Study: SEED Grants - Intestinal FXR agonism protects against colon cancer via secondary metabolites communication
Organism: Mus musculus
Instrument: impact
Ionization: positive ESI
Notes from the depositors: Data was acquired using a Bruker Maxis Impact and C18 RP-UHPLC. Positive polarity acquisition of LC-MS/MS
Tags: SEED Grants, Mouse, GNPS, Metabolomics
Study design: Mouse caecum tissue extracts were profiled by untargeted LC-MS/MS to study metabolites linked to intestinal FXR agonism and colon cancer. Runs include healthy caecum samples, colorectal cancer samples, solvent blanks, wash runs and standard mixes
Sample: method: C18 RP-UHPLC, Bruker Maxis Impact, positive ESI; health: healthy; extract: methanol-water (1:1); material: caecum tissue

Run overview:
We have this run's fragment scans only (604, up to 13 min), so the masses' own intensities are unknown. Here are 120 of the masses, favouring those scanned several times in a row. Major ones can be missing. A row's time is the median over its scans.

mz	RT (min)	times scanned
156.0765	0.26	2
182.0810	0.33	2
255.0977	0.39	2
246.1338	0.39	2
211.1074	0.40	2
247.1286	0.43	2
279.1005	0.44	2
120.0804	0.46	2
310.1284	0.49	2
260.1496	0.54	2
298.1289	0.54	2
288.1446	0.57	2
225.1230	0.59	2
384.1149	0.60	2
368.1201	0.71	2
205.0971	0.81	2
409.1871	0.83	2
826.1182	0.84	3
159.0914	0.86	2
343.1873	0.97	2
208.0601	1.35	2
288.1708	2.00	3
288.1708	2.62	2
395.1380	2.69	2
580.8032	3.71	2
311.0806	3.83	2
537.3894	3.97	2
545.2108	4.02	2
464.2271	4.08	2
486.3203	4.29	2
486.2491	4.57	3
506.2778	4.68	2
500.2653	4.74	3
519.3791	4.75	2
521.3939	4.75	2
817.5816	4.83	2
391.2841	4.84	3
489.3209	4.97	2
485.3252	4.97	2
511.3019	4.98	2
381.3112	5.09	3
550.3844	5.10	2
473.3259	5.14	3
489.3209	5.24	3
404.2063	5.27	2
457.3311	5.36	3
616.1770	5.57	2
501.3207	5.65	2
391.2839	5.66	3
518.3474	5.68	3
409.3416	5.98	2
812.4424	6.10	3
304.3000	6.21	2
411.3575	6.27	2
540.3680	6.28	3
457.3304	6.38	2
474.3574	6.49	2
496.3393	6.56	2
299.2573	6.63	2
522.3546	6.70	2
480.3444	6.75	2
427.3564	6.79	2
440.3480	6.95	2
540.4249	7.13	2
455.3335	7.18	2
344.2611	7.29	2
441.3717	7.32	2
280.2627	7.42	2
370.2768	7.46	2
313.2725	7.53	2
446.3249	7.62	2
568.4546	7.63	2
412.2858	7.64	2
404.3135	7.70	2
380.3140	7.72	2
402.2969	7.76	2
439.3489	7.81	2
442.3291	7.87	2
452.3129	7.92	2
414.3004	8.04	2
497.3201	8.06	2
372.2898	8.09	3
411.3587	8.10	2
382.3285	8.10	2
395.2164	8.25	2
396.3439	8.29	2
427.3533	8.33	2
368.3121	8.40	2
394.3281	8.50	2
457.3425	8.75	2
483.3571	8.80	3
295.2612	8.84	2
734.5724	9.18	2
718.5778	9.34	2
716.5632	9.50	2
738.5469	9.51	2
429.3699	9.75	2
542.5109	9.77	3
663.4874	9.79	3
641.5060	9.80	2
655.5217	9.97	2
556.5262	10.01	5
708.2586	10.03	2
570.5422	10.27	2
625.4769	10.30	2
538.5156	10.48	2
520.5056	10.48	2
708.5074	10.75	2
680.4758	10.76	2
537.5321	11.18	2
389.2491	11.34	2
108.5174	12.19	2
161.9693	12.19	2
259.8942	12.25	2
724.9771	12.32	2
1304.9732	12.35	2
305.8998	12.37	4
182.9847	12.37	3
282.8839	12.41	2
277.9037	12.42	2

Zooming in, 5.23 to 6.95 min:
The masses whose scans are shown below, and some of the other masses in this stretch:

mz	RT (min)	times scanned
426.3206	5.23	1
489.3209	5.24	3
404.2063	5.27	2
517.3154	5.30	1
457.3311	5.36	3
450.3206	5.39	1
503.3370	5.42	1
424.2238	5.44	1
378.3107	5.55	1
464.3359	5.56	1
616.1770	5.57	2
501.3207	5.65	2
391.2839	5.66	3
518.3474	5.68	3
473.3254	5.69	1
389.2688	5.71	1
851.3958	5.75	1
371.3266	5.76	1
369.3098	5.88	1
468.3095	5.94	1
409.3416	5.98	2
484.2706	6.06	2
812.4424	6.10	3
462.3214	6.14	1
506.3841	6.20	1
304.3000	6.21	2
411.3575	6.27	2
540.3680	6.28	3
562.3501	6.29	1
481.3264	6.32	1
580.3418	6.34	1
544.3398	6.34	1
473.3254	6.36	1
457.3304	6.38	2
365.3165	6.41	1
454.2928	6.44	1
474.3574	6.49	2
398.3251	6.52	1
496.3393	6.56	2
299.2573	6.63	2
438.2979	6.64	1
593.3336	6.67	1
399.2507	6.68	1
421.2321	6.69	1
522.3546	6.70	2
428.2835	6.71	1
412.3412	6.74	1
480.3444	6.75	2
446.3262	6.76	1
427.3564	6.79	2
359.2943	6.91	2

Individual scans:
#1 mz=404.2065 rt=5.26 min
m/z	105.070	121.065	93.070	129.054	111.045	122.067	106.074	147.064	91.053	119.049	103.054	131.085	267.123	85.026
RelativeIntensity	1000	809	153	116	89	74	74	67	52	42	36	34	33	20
Likely formula C22H26O6 ([M+NH4]+, ion C22H30NO6+). (p = 0.95).
Peaks:
- m/z 91.053 C7H7+
- m/z 93.070 C7H9+
- m/z 105.070 C8H9+
- m/z 119.049 C8H7O+
- m/z 121.065 C8H9O+
- m/z 129.054 C6H9O3+
- m/z 147.064 C6H11O4+
Ranked candidates for C22H26O6 [M+NH4]+:
- Cc1ccc(C2OC3COC(c4ccc(C)cc4)OC3C(C(O)CO)O2)cc1, p=0.47
- Cc1ccc(C2OCC(C(O)C(O)C3COC(c4ccc(C)cc4)O3)O2)cc1, p=0.09
- Cc1ccccc1C1OC2COC(c3ccccc3C)OC2C(C(O)CO)O1, p=0.04
- Cc1ccc(C2OCC(C3OC(c4ccc(C)cc4)OC3C(O)CO)O2)cc1, p=0.03
- none of these, p=0.37

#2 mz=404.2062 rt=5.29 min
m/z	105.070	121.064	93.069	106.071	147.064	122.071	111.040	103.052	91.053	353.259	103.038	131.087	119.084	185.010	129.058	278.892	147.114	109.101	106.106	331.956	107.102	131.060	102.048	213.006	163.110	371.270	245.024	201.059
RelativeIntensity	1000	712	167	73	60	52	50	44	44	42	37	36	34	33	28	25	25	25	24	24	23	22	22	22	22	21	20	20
Likely formula C22H26O6 ([M+NH4]+, ion C22H30NO6+). (p = 0.91).
Peaks:
- m/z 91.053 C7H7+
- m/z 93.069 C7H9+
- m/z 105.070 C8H9+
- m/z 121.064 C8H9O+
- m/z 147.064 C6H11O4+
Ranked candidates for C22H26O6 [M+NH4]+:
- Cc1ccc(C2OC3COC(c4ccc(C)cc4)OC3C(C(O)CO)O2)cc1, p=0.47
- Cc1ccc(C2OCC(C(O)C(O)C3COC(c4ccc(C)cc4)O3)O2)cc1, p=0.09
- Cc1ccccc1C1OC2COC(c3ccccc3C)OC2C(C(O)CO)O1, p=0.04
- Cc1ccc(C2OCC(C3OC(c4ccc(C)cc4)OC3C(O)CO)O2)cc1, p=0.03
- none of these, p=0.37

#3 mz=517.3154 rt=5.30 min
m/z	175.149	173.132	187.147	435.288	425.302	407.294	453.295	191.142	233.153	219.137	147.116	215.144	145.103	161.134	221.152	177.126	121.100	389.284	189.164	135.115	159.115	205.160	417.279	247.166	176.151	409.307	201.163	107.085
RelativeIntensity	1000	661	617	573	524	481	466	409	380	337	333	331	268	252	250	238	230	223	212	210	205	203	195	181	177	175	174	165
Likely formula C30H44O7 ([M+H]+, ion C30H45O7+). (p = 0.95).
Peaks:
- m/z 107.085 C8H11+
- m/z 121.100 C9H13+
- m/z 147.116 C11H15+
- m/z 159.115 C12H15+
- m/z 173.132 C13H17+
- m/z 175.149 C13H19+
- m/z 177.126 C12H17O+
- m/z 187.147 C14H19+
- m/z 189.164 C14H21+
- m/z 191.142 C13H19O+
- m/z 201.163 C15H21+
- m/z 205.160 C14H21O+
- m/z 215.144 C15H19O+
- m/z 219.137 C14H19O2+
- m/z 221.152 C14H21O2+
- m/z 233.153 C15H21O2+
- m/z 389.284 C28H37O+
- m/z 407.294 C28H39O2+
- m/z 409.307 C28H41O2+
- m/z 417.279 C29H37O2+
- m/z 425.302 C28H41O3+
- m/z 435.288 C29H39O3+
- m/z 453.295 C29H41O4+

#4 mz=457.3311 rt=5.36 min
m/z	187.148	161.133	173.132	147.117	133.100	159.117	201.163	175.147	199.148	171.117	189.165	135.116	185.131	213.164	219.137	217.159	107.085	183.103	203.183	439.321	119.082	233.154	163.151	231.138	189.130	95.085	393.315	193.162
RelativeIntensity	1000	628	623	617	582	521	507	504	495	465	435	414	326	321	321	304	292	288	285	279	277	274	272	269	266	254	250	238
Likely formula C29H44O4 ([M+H]+, ion C29H45O4+). (p = 0.84).
Peaks:
- m/z 95.085 C7H11+
- m/z 107.085 C8H11+
- m/z 133.100 C10H13+
- m/z 135.116 C10H15+
- m/z 147.117 C11H15+
- m/z 159.117 C12H15+
- m/z 161.133 C12H17+
- m/z 171.117 C13H15+
- m/z 173.132 C13H17+
- m/z 175.147 C13H19+
- m/z 185.131 C14H17+
- m/z 187.148 C14H19+
- m/z 199.148 C15H19+
- m/z 201.163 C15H21+
- m/z 213.164 C16H21+
- m/z 217.159 C15H21O+
- m/z 219.137 C14H19O2+
- m/z 231.138 C15H19O2+
- m/z 233.154 C15H21O2+
- m/z 393.315 C28H41O+
- m/z 439.321 C29H43O3+
Ranked candidates for C29H44O4 [M+H]+:
- 30-Norhederagenin, C=C1CCC2(C(=O)O)CCC3(C)C(=CCC4C5(C)CCC(O)C(C)(CO)C5CCC43C)C2C1, p=0.17
- none of these, p=0.83

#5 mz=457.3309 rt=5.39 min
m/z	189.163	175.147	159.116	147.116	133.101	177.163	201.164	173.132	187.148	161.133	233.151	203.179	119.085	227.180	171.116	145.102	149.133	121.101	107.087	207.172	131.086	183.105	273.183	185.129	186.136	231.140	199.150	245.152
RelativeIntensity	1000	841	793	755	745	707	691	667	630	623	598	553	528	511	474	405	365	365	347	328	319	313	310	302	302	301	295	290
Composition C29H45O4+; not identified further. (p = 1.00).
Peaks:
- m/z 119.085 C9H11+
- m/z 121.101 C9H13+
- m/z 131.086 C10H11+
- m/z 133.101 C10H13+
- m/z 145.102 C11H13+
- m/z 147.116 C11H15+
- m/z 149.133 C11H17+
- m/z 159.116 C12H15+
- m/z 161.133 C12H17+
- m/z 171.116 C13H15+
- m/z 173.132 C13H17+
- m/z 175.147 C13H19+
- m/z 177.163 C13H21+
- m/z 187.148 C14H19+
- m/z 189.163 C14H21+
- m/z 201.164 C15H21+
- m/z 203.179 C15H23+
- m/z 207.172 C14H23O+
- m/z 227.180 C17H23+
- m/z 233.151 C15H21O2+
- m/z 245.152 C16H21O2+
- m/z 273.183 C18H25O2+

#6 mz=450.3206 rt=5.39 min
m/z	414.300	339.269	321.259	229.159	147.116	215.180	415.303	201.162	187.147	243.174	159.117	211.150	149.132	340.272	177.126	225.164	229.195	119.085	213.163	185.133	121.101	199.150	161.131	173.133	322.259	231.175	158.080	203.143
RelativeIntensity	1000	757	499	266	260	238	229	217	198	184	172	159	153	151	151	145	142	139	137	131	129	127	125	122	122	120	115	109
Neutral formula C26H43NO5 ([M+H]+); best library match glycodeoxycholic acid, SMILES CC(CCC(=O)NCC(=O)O)C1CCC2C3CCC4CC(O)CCC4(C)C3CC(O)C12C. Compound class: Lipids and lipid-like molecules > Steroids and steroid derivatives.
Peaks:
- m/z 119.085 C9H11+
- m/z 121.101 C9H13+
- m/z 147.116 C11H15+
- m/z 149.132 C11H17+
- m/z 158.080 C7H12NO3+ (piece *C(C)CCC(=O)NCC(=O)O)
- m/z 159.117 C12H15+
- m/z 161.131 C12H17+
- m/z 173.133 C13H17+
- m/z 177.126 C12H17O+
- m/z 185.133 C14H17+
- m/z 187.147 C14H19+
- m/z 201.162 C15H21+
- m/z 203.143 C14H19O+
- m/z 213.163 C16H21+
- m/z 215.180 C16H23+
- m/z 225.164 C17H21+
- m/z 229.159 C16H21O+
- m/z 229.195 C17H25+
- m/z 231.175 C16H23O+
- m/z 243.174 C17H23O+
- m/z 321.259 C24H33+
- m/z 322.259 C16H36NO5+
- m/z 339.269 C24H35O+
- m/z 414.300 C26H40NO3+

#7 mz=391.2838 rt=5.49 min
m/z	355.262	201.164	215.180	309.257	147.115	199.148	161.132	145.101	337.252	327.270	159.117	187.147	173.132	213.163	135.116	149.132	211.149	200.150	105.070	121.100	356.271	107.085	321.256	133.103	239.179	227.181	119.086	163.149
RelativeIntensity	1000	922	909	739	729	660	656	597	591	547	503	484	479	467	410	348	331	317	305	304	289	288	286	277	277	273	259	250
C24H38O4, seen as [M+H]+. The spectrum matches 12-Ketolithocholic acid, CC(CCC(=O)O)C1CCC2C3CCC4CC(O)CCC4(C)C3CC(=O)C12C (MSI level 2). Belongs to Steroids and steroid derivatives.
Peaks:
- m/z 105.070 C8H9+
- m/z 107.085 C8H11+
- m/z 119.086 C9H11+
- m/z 121.100 C9H13+
- m/z 135.116 C10H15+
- m/z 145.101 C11H13+
- m/z 147.115 C11H15+
- m/z 149.132 C11H17+
- m/z 159.117 C12H15+
- m/z 161.132 C12H17+
- m/z 163.149 C12H19+
- m/z 173.132 C13H17+
- m/z 187.147 C14H19+
- m/z 199.148 C15H19+
- m/z 201.164 C15H21+
- m/z 213.163 C16H21+
- m/z 215.180 C16H23+
- m/z 309.257 C23H33+
- m/z 327.270 C23H35O+
- m/z 337.252 C24H33O+
- m/z 355.262 C24H35O2+
- m/z 356.271 C24H36O2+•

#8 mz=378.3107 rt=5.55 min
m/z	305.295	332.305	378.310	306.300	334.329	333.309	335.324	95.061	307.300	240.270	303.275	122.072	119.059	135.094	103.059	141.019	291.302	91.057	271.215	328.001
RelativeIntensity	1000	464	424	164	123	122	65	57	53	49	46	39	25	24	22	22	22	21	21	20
Likely formula C22H39N3O2 ([M+H]+, ion C22H40N3O2+). (p = 0.92). Likely class: Carboxylic acids and derivatives.
Peaks:
- m/z 95.061 C5H7N2+
- m/z 240.270 C16H34N+
- m/z 305.295 C20H37N2+
- m/z 332.305 C21H38N3+
- m/z 378.310 C22H40N3O2+ precursor
Ranked candidates for C22H39N3O2 [M+H]+:
- CCCCCCCCCCCCCCCC1NC(C(=O)O)Cc2[nH]cnc21 (in silico), p=0.19
- none of these, p=0.81

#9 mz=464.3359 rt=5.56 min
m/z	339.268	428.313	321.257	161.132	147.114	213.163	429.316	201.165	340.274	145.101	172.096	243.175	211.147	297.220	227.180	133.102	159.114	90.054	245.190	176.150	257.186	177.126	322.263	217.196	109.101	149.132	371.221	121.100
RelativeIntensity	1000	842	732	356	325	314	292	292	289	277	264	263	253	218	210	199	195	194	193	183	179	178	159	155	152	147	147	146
Tentative: Ala-DCA (C27H45NO5, [M+H]+), CC(NC(=O)CCC(C)C1CCC2C3CCC4CC(O)CCC4(C)C3CC(O)C12C)C(=O)O, or a close isomer. Alternative with the same formula: CC(CCC(=O)N(C)CC(=O)O)C1CCC2C3CCC4CC(O)CCC4(C)C3CC(O)C12C.
Peaks:
- m/z 90.054 C3H8NO2+
- m/z 109.101 C8H13+
- m/z 121.100 C9H13+
- m/z 133.102 C10H13+
- m/z 145.101 C11H13+
- m/z 149.132 C11H17+
- m/z 161.132 C12H17+
- m/z 172.096 C8H14NO3+
- m/z 177.126 C12H17O+
- m/z 211.147 C16H19+
- m/z 213.163 C16H21+
- m/z 227.180 C17H23+
- m/z 243.175 C17H23O+
- m/z 321.257 C24H33+
- m/z 322.263 C24H34+•
- m/z 339.268 C24H35O+
- m/z 428.313 C27H42NO3+

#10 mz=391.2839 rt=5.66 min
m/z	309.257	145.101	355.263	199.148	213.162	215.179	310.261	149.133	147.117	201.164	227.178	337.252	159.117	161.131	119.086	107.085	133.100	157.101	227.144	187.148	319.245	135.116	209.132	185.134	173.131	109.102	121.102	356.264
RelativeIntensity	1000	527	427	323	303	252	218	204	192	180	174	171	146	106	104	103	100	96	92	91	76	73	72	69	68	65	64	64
Level 2: 12-Ketolithocholic acid | C24H38O4 | [M+H]+ | CC(CCC(=O)O)C1CCC2C3CCC4CC(O)CCC4(C)C3CC(=O)C12C. (Lipids and lipid-like molecules / Steroids and steroid derivatives).
Peaks:
- m/z 107.085 C8H11+
- m/z 109.102 C8H13+
- m/z 119.086 C9H11+
- m/z 121.102 C9H13+
- m/z 133.100 C10H13+
- m/z 135.116 C10H15+
- m/z 145.101 C11H13+
- m/z 147.117 C11H15+
- m/z 149.133 C11H17+
- m/z 157.101 C12H13+
- m/z 159.117 C12H15+
- m/z 161.131 C12H17+
- m/z 173.131 C13H17+
- m/z 187.148 C14H19+
- m/z 199.148 C15H19+
- m/z 201.164 C15H21+
- m/z 209.132 C16H17+
- m/z 213.162 C16H21+
- m/z 215.179 C16H23+
- m/z 227.178 C17H23+
- m/z 309.257 C23H33+
- m/z 337.252 C24H33O+
- m/z 355.263 C24H35O2+

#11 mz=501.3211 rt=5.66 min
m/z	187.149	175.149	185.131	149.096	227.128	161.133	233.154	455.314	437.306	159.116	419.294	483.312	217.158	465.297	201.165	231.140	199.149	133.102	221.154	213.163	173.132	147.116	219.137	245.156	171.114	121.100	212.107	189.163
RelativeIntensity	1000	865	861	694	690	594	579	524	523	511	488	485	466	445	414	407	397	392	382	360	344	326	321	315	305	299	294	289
Composition C30H45O6+; not identified further. (p = 1.00).
Peaks:
- m/z 121.100 C9H13+
- m/z 133.102 C10H13+
- m/z 147.116 C11H15+
- m/z 149.096 C10H13O+
- m/z 159.116 C12H15+
- m/z 161.133 C12H17+
- m/z 173.132 C13H17+
- m/z 185.131 C14H17+
- m/z 187.149 C14H19+
- m/z 189.163 C14H21+
- m/z 199.149 C15H19+
- m/z 213.163 C16H21+
- m/z 217.158 C15H21O+
- m/z 219.137 C14H19O2+
- m/z 221.154 C14H21O2+
- m/z 227.128 C12H19O4+
- m/z 233.154 C15H21O2+
- m/z 419.294 C29H39O2+
- m/z 437.306 C29H41O3+
- m/z 455.314 C29H43O4+
- m/z 465.297 C30H41O4+
- m/z 483.312 C30H43O5+

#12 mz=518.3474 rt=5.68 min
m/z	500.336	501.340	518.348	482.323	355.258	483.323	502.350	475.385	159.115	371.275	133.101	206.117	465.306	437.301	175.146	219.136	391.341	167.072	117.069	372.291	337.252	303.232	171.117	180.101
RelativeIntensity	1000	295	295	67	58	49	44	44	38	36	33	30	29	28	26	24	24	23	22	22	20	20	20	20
Ion formula probably C30H48NO6+. (p = 0.51).
Peaks:
- m/z 482.323 C30H44NO4+
- m/z 500.336 C30H46NO5+
- m/z 518.348 C30H48NO6+ precursor

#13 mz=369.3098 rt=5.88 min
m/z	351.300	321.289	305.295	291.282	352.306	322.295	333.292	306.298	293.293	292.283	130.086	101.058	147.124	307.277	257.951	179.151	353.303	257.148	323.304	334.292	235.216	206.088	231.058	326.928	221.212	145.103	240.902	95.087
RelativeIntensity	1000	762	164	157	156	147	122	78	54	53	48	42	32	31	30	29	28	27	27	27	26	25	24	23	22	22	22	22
Likely formula C21H40N2O3 ([M+H]+, ion C21H41N2O3+). (p = 0.80).
Peaks:
- m/z 101.058 C5H9O2+
- m/z 130.086 C6H12NO2+
- m/z 293.293 C19H37N2+
- m/z 305.295 C20H37N2+
- m/z 321.289 C20H37N2O+
- m/z 351.300 C21H39N2O2+

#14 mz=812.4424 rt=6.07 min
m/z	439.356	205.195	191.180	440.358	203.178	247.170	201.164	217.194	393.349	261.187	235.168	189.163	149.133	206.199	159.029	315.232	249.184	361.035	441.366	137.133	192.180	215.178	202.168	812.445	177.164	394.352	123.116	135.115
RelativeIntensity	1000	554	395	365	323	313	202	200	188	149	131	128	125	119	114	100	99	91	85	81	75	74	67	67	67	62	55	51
Likely formula C41H62O15 ([M+NH4]+, ion C41H66NO15+). (p = 0.91). Likely class: Prenol lipids.
Peaks:
- m/z 123.116 C9H15+
- m/z 137.133 C10H17+
- m/z 149.133 C11H17+
- m/z 159.029 C6H7O5+
- m/z 177.164 C13H21+
- m/z 189.163 C14H21+
- m/z 191.180 C14H23+
- m/z 201.164 C15H21+
- m/z 203.178 C15H23+
- m/z 205.195 C15H25+
- m/z 215.178 C16H23+
- m/z 217.194 C16H25+
- m/z 235.168 C15H23O2+
- m/z 247.170 C16H23O2+
- m/z 249.184 C16H25O2+
- m/z 315.232 C21H31O2+
- m/z 393.349 C29H45+
- m/z 439.356 C30H47O2+
- m/z 812.445 C41H66NO15+ precursor
Ranked candidates for C41H62O15 [M+NH4]+:
- Betavulgaroside IV, CC1(C)CCC2(C(=O)O)CCC3(C)C(=CCC4C5(C)CCC(OC6OC(C(=O)O)C(O)C(OC(OCC(=O)O)C(O)C(=O)O)C6O)C(C)(C)C5CCC43C)C2C1, p=0.48
- CC1C(OC2OC(C(=O)O)C(O)C(O)C2OC2OC(C(=O)O)C(O)C(O)C2O)CCC2(C)C1CCC1(C)C2CC=C2C3CC(C)(C(=O)O)CCC3(C)CCC21C, p=0.09
- none of these, p=0.43

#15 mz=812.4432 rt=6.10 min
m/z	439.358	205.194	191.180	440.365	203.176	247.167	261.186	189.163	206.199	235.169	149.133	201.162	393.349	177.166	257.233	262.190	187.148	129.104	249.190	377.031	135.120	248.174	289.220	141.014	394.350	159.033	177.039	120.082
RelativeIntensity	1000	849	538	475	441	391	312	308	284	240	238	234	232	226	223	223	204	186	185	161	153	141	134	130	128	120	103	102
Composition C41H66NO15+; not identified further. (p = 0.92). Likely class: Prenol lipids.
Peaks:
- m/z 177.039 C6H9O6+
- m/z 187.148 C14H19+
- m/z 189.163 C14H21+
- m/z 191.180 C14H23+
- m/z 201.162 C15H21+
- m/z 205.194 C15H25+
- m/z 235.169 C15H23O2+
- m/z 261.186 C17H25O2+
- m/z 262.190 C17H26O2+•
- m/z 393.349 C29H45+
- m/z 439.358 C30H47O2+
- m/z 440.365 C30H48O2+•

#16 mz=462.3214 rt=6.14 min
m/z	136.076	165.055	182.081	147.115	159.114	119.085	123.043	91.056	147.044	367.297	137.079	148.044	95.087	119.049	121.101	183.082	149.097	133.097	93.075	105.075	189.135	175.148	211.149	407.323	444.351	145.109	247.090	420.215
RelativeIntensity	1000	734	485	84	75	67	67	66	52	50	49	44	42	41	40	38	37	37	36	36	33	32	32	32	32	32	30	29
Likely formula C27H43NO5 ([M+H]+, ion C27H44NO5+). (p = 0.95). Likely class: Carboxylic acids and derivatives.
Peaks:
- m/z 119.049 C8H7O+
- m/z 119.085 C9H11+
- m/z 123.043 C7H7O2+
- m/z 136.076 C8H10NO+
- m/z 147.044 C9H7O2+
- m/z 165.055 C9H9O3+
- m/z 182.081 C9H12NO3+
- m/z 367.297 C26H39O+

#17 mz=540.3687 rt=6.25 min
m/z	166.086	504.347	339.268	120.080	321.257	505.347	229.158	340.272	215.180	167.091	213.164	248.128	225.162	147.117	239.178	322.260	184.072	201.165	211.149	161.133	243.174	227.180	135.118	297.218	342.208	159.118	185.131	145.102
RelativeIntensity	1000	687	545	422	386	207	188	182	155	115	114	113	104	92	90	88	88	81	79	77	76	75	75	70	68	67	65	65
Level 2: Phe-DCA | C33H49NO5 | [M+H]+ | CC(CCC(=O)NC(Cc1ccccc1)C(=O)O)C1CCC2C3CCC4CC(O)CCC4(C)C3CC(O)C12C The spectrum does not separate it from Phenylalanine conjugated chenodeoxycholic acid (CC(CCC(=O)NC(Cc1ccccc1)C(=O)O)C1CCC2C3C(O)CC4CC(O)CCC4(C)C3CCC12C).
Peaks:
- m/z 120.080 C8H10N+
- m/z 145.102 C11H13+
- m/z 147.117 C11H15+
- m/z 166.086 C9H12NO2+
- m/z 185.131 C14H17+
- m/z 213.164 C16H21+
- m/z 215.180 C16H23+
- m/z 225.162 C17H21+
- m/z 227.180 C17H23+
- m/z 229.158 C16H21O+
- m/z 239.178 C18H23+
- m/z 243.174 C17H23O+
- m/z 248.128 C14H18NO3+
- m/z 321.257 C24H33+
- m/z 339.268 C24H35O+
- m/z 504.347 C33H46NO3+

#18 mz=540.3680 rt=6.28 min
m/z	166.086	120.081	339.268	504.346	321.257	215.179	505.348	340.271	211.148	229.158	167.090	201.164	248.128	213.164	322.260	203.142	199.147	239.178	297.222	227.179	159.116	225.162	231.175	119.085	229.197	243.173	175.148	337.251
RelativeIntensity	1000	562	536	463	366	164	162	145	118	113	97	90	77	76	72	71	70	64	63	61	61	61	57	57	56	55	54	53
[M+H]+, C33H49NO5, CC(CCC(=O)NC(Cc1ccccc1)C(=O)O)C1CCC2C3CCC4CC(O)CCC4(C)C3CC(O)C12C, Phe-DCA [level 2] Alternative with the same formula: Phenylalanine conjugated chenodeoxycholic acid (CC(CCC(=O)NC(Cc1ccccc1)C(=O)O)C1CCC2C3C(O)CC4CC(O)CCC4(C)C3CCC12C).
Peaks:
- m/z 119.085 C9H11+
- m/z 120.081 C8H10N+
- m/z 159.116 C12H15+
- m/z 166.086 C9H12NO2+
- m/z 175.148 C13H19+
- m/z 199.147 C15H19+
- m/z 201.164 C15H21+
- m/z 203.142 C14H19O+
- m/z 211.148 C16H19+
- m/z 213.164 C16H21+
- m/z 215.179 C16H23+
- m/z 225.162 C17H21+
- m/z 227.179 C17H23+
- m/z 229.158 C16H21O+
- m/z 231.175 C16H23O+
- m/z 239.178 C18H23+
- m/z 243.173 C17H23O+
- m/z 248.128 C14H18NO3+
- m/z 297.222 C21H29O+
- m/z 321.257 C24H33+
- m/z 339.268 C24H35O+
- m/z 504.346 C33H46NO3+

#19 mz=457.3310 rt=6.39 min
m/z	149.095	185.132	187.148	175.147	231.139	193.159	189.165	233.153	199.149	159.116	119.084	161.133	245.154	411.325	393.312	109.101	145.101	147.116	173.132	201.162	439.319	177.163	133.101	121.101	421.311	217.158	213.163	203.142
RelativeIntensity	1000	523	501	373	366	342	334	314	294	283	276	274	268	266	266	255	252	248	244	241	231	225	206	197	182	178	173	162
Composition C29H45O4+; not identified further. (p = 1.00).
Peaks:
- m/z 109.101 C8H13+
- m/z 119.084 C9H11+
- m/z 121.101 C9H13+
- m/z 133.101 C10H13+
- m/z 145.101 C11H13+
- m/z 147.116 C11H15+
- m/z 149.095 C10H13O+
- m/z 159.116 C12H15+
- m/z 161.133 C12H17+
- m/z 173.132 C13H17+
- m/z 175.147 C13H19+
- m/z 177.163 C13H21+
- m/z 185.132 C14H17+
- m/z 187.148 C14H19+
- m/z 189.165 C14H21+
- m/z 193.159 C13H21O+
- m/z 199.149 C15H19+
- m/z 201.162 C15H21+
- m/z 203.142 C14H19O+
- m/z 213.163 C16H21+
- m/z 217.158 C15H21O+
- m/z 233.153 C15H21O2+
- m/z 245.154 C16H21O2+
- m/z 393.312 C28H41O+
- m/z 411.325 C28H43O2+
- m/z 421.311 C29H41O2+
- m/z 439.319 C29H43O3+

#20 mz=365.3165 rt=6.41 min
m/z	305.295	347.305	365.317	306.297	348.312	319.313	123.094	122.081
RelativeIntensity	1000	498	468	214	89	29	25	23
Likely formula C22H40N2O2 ([M+H]+, ion C22H41N2O2+). (p = 0.97).
Peaks:
- m/z 305.295 C20H37N2+
- m/z 347.305 C22H39N2O+
- m/z 365.317 C22H41N2O2+ precursor

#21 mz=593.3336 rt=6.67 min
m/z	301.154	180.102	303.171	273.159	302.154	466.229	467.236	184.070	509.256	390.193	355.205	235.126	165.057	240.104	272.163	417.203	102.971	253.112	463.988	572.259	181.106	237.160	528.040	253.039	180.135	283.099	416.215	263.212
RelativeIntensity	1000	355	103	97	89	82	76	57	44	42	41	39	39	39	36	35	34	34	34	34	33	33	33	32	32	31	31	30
Ion formula probably C33H45N4O6+. (p = 0.66). Likely class: Tetrapyrroles and derivatives.
Peaks:
- m/z 180.102 C10H14NO2+
- m/z 184.070 C7H10N3O3+
- m/z 273.159 C16H21N2O2+
- m/z 301.154 C17H21N2O3+
- m/z 302.154 C21H20NO+
- m/z 355.205 C26H27O+
- m/z 466.229 C26H32N3O5+
- m/z 509.256 C31H33N4O3+
Ranked candidates for C33H44N4O6 [M+H]+:
- Urobilinogen, CCC1=C(C)C(Cc2[nH]c(Cc3[nH]c(CC4NC(=O)C(C)=C4CC)c(C)c3CCC(=O)O)c(CCC(=O)O)c2C)NC1=O, p=0.47
- none of these, p=0.53

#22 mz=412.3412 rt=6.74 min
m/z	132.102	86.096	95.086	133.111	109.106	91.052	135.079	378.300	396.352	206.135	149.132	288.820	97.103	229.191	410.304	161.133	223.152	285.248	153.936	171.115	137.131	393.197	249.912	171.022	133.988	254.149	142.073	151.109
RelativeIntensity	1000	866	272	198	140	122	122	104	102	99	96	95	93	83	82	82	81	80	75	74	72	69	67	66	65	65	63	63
Ion formula probably C24H46NO4+. (p = 0.83). Likely class: Carboxylic acids and derivatives.
Peaks:
- m/z 86.096 C5H12N+
- m/z 95.086 C7H11+
- m/z 132.102 C6H14NO2+
- m/z 135.079 C9H11O+
- m/z 149.132 C11H17+
- m/z 161.133 C12H17+
- m/z 378.300 C23H40NO3+

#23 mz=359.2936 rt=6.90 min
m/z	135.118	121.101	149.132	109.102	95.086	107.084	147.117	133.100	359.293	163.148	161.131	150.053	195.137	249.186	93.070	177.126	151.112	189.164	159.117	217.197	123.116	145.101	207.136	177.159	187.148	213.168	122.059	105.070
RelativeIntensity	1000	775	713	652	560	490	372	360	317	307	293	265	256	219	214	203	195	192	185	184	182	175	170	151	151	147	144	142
Composition C24H39O2+; not identified further. (p = 1.00). Likely class: Steroids and steroid derivatives.
Peaks:
- m/z 93.070 C7H9+
- m/z 95.086 C7H11+
- m/z 105.070 C8H9+
- m/z 109.102 C8H13+
- m/z 121.101 C9H13+
- m/z 123.116 C9H15+
- m/z 133.100 C10H13+
- m/z 135.118 C10H15+
- m/z 145.101 C11H13+
- m/z 147.117 C11H15+
- m/z 149.132 C11H17+
- m/z 151.112 C10H15O+
- m/z 159.117 C12H15+
- m/z 161.131 C12H17+
- m/z 163.148 C12H19+
- m/z 177.126 C12H17O+
- m/z 187.148 C14H19+
- m/z 189.164 C14H21+
- m/z 195.137 C12H19O2+
- m/z 249.186 C16H25O2+
- m/z 359.293 C24H39O2+ precursor

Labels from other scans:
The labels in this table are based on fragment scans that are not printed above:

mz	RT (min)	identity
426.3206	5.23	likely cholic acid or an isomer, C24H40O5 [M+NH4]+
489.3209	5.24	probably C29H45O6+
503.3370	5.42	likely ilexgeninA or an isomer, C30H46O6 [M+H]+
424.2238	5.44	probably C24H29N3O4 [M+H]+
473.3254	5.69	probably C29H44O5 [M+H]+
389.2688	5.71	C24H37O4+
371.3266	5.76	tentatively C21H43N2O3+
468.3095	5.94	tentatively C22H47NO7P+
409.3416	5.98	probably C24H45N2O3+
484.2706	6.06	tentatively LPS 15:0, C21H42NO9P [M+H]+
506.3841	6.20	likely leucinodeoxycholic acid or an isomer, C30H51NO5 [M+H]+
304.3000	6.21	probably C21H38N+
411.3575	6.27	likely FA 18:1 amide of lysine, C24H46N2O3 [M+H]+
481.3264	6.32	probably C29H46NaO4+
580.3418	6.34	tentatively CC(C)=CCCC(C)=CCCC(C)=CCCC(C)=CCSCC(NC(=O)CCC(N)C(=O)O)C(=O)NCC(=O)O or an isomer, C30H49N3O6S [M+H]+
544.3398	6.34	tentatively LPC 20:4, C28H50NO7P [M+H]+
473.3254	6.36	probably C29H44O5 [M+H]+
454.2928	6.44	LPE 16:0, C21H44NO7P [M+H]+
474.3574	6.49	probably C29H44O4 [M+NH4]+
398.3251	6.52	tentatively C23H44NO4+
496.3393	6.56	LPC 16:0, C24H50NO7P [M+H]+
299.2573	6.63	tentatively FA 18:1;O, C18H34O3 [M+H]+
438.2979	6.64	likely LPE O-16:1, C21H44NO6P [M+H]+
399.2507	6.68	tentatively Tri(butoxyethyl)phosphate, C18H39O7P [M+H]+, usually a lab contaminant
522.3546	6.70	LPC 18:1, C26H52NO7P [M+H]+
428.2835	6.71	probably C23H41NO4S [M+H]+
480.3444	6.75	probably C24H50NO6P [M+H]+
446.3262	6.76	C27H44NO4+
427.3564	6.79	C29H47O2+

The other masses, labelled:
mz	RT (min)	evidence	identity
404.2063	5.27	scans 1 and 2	probably C22H26O6 [M+NH4]+
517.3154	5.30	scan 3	probably C30H44O7 [M+H]+
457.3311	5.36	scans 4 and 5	probably C29H44O4 [M+H]+
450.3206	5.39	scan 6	putatively glycodeoxycholic acid, C26H43NO5 [M+H]+
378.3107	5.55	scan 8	probably C22H39N3O2 [M+H]+
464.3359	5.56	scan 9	tentatively Ala-DCA or an isomer, C27H45NO5 [M+H]+
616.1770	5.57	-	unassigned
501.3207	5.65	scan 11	C30H45O6+
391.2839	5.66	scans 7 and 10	putatively 12-Ketolithocholic acid, C24H38O4 [M+H]+
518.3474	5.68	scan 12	tentatively C30H48NO6+
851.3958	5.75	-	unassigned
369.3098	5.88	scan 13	probably C21H40N2O3 [M+H]+
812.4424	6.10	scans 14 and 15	probably C41H62O15 [M+NH4]+
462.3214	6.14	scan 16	probably C27H43NO5 [M+H]+
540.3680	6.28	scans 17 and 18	putatively Phe-DCA or an isomer, C33H49NO5 [M+H]+
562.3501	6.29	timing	probably [M+Na]+ of the molecule that gives 540.3680 (putatively Phe-DCA or an isomer)
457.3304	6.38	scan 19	C29H45O4+
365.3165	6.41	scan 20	probably C22H40N2O2 [M+H]+
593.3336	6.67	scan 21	tentatively C33H45N4O6+
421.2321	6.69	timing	probably [M+Na]+ of the molecule that gives 399.2507 (tentatively Tri(butoxyethyl)phosphate), usually a lab contaminant
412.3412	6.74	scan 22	tentatively C24H46NO4+
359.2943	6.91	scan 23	C24H39O2+

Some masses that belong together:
- At 6.28 min, 2 masses probably come from one molecule, putatively Phe-DCA or an isomer (C33H49NO5): 540.3680 [M+H]+ and 562.3501 [M+Na]+.
- At 6.68 min, 2 masses probably come from one molecule, tentatively Tri(butoxyethyl)phosphate (C18H39O7P), usually a lab contaminant: 399.2507 [M+H]+ and 421.2321 [M+Na]+.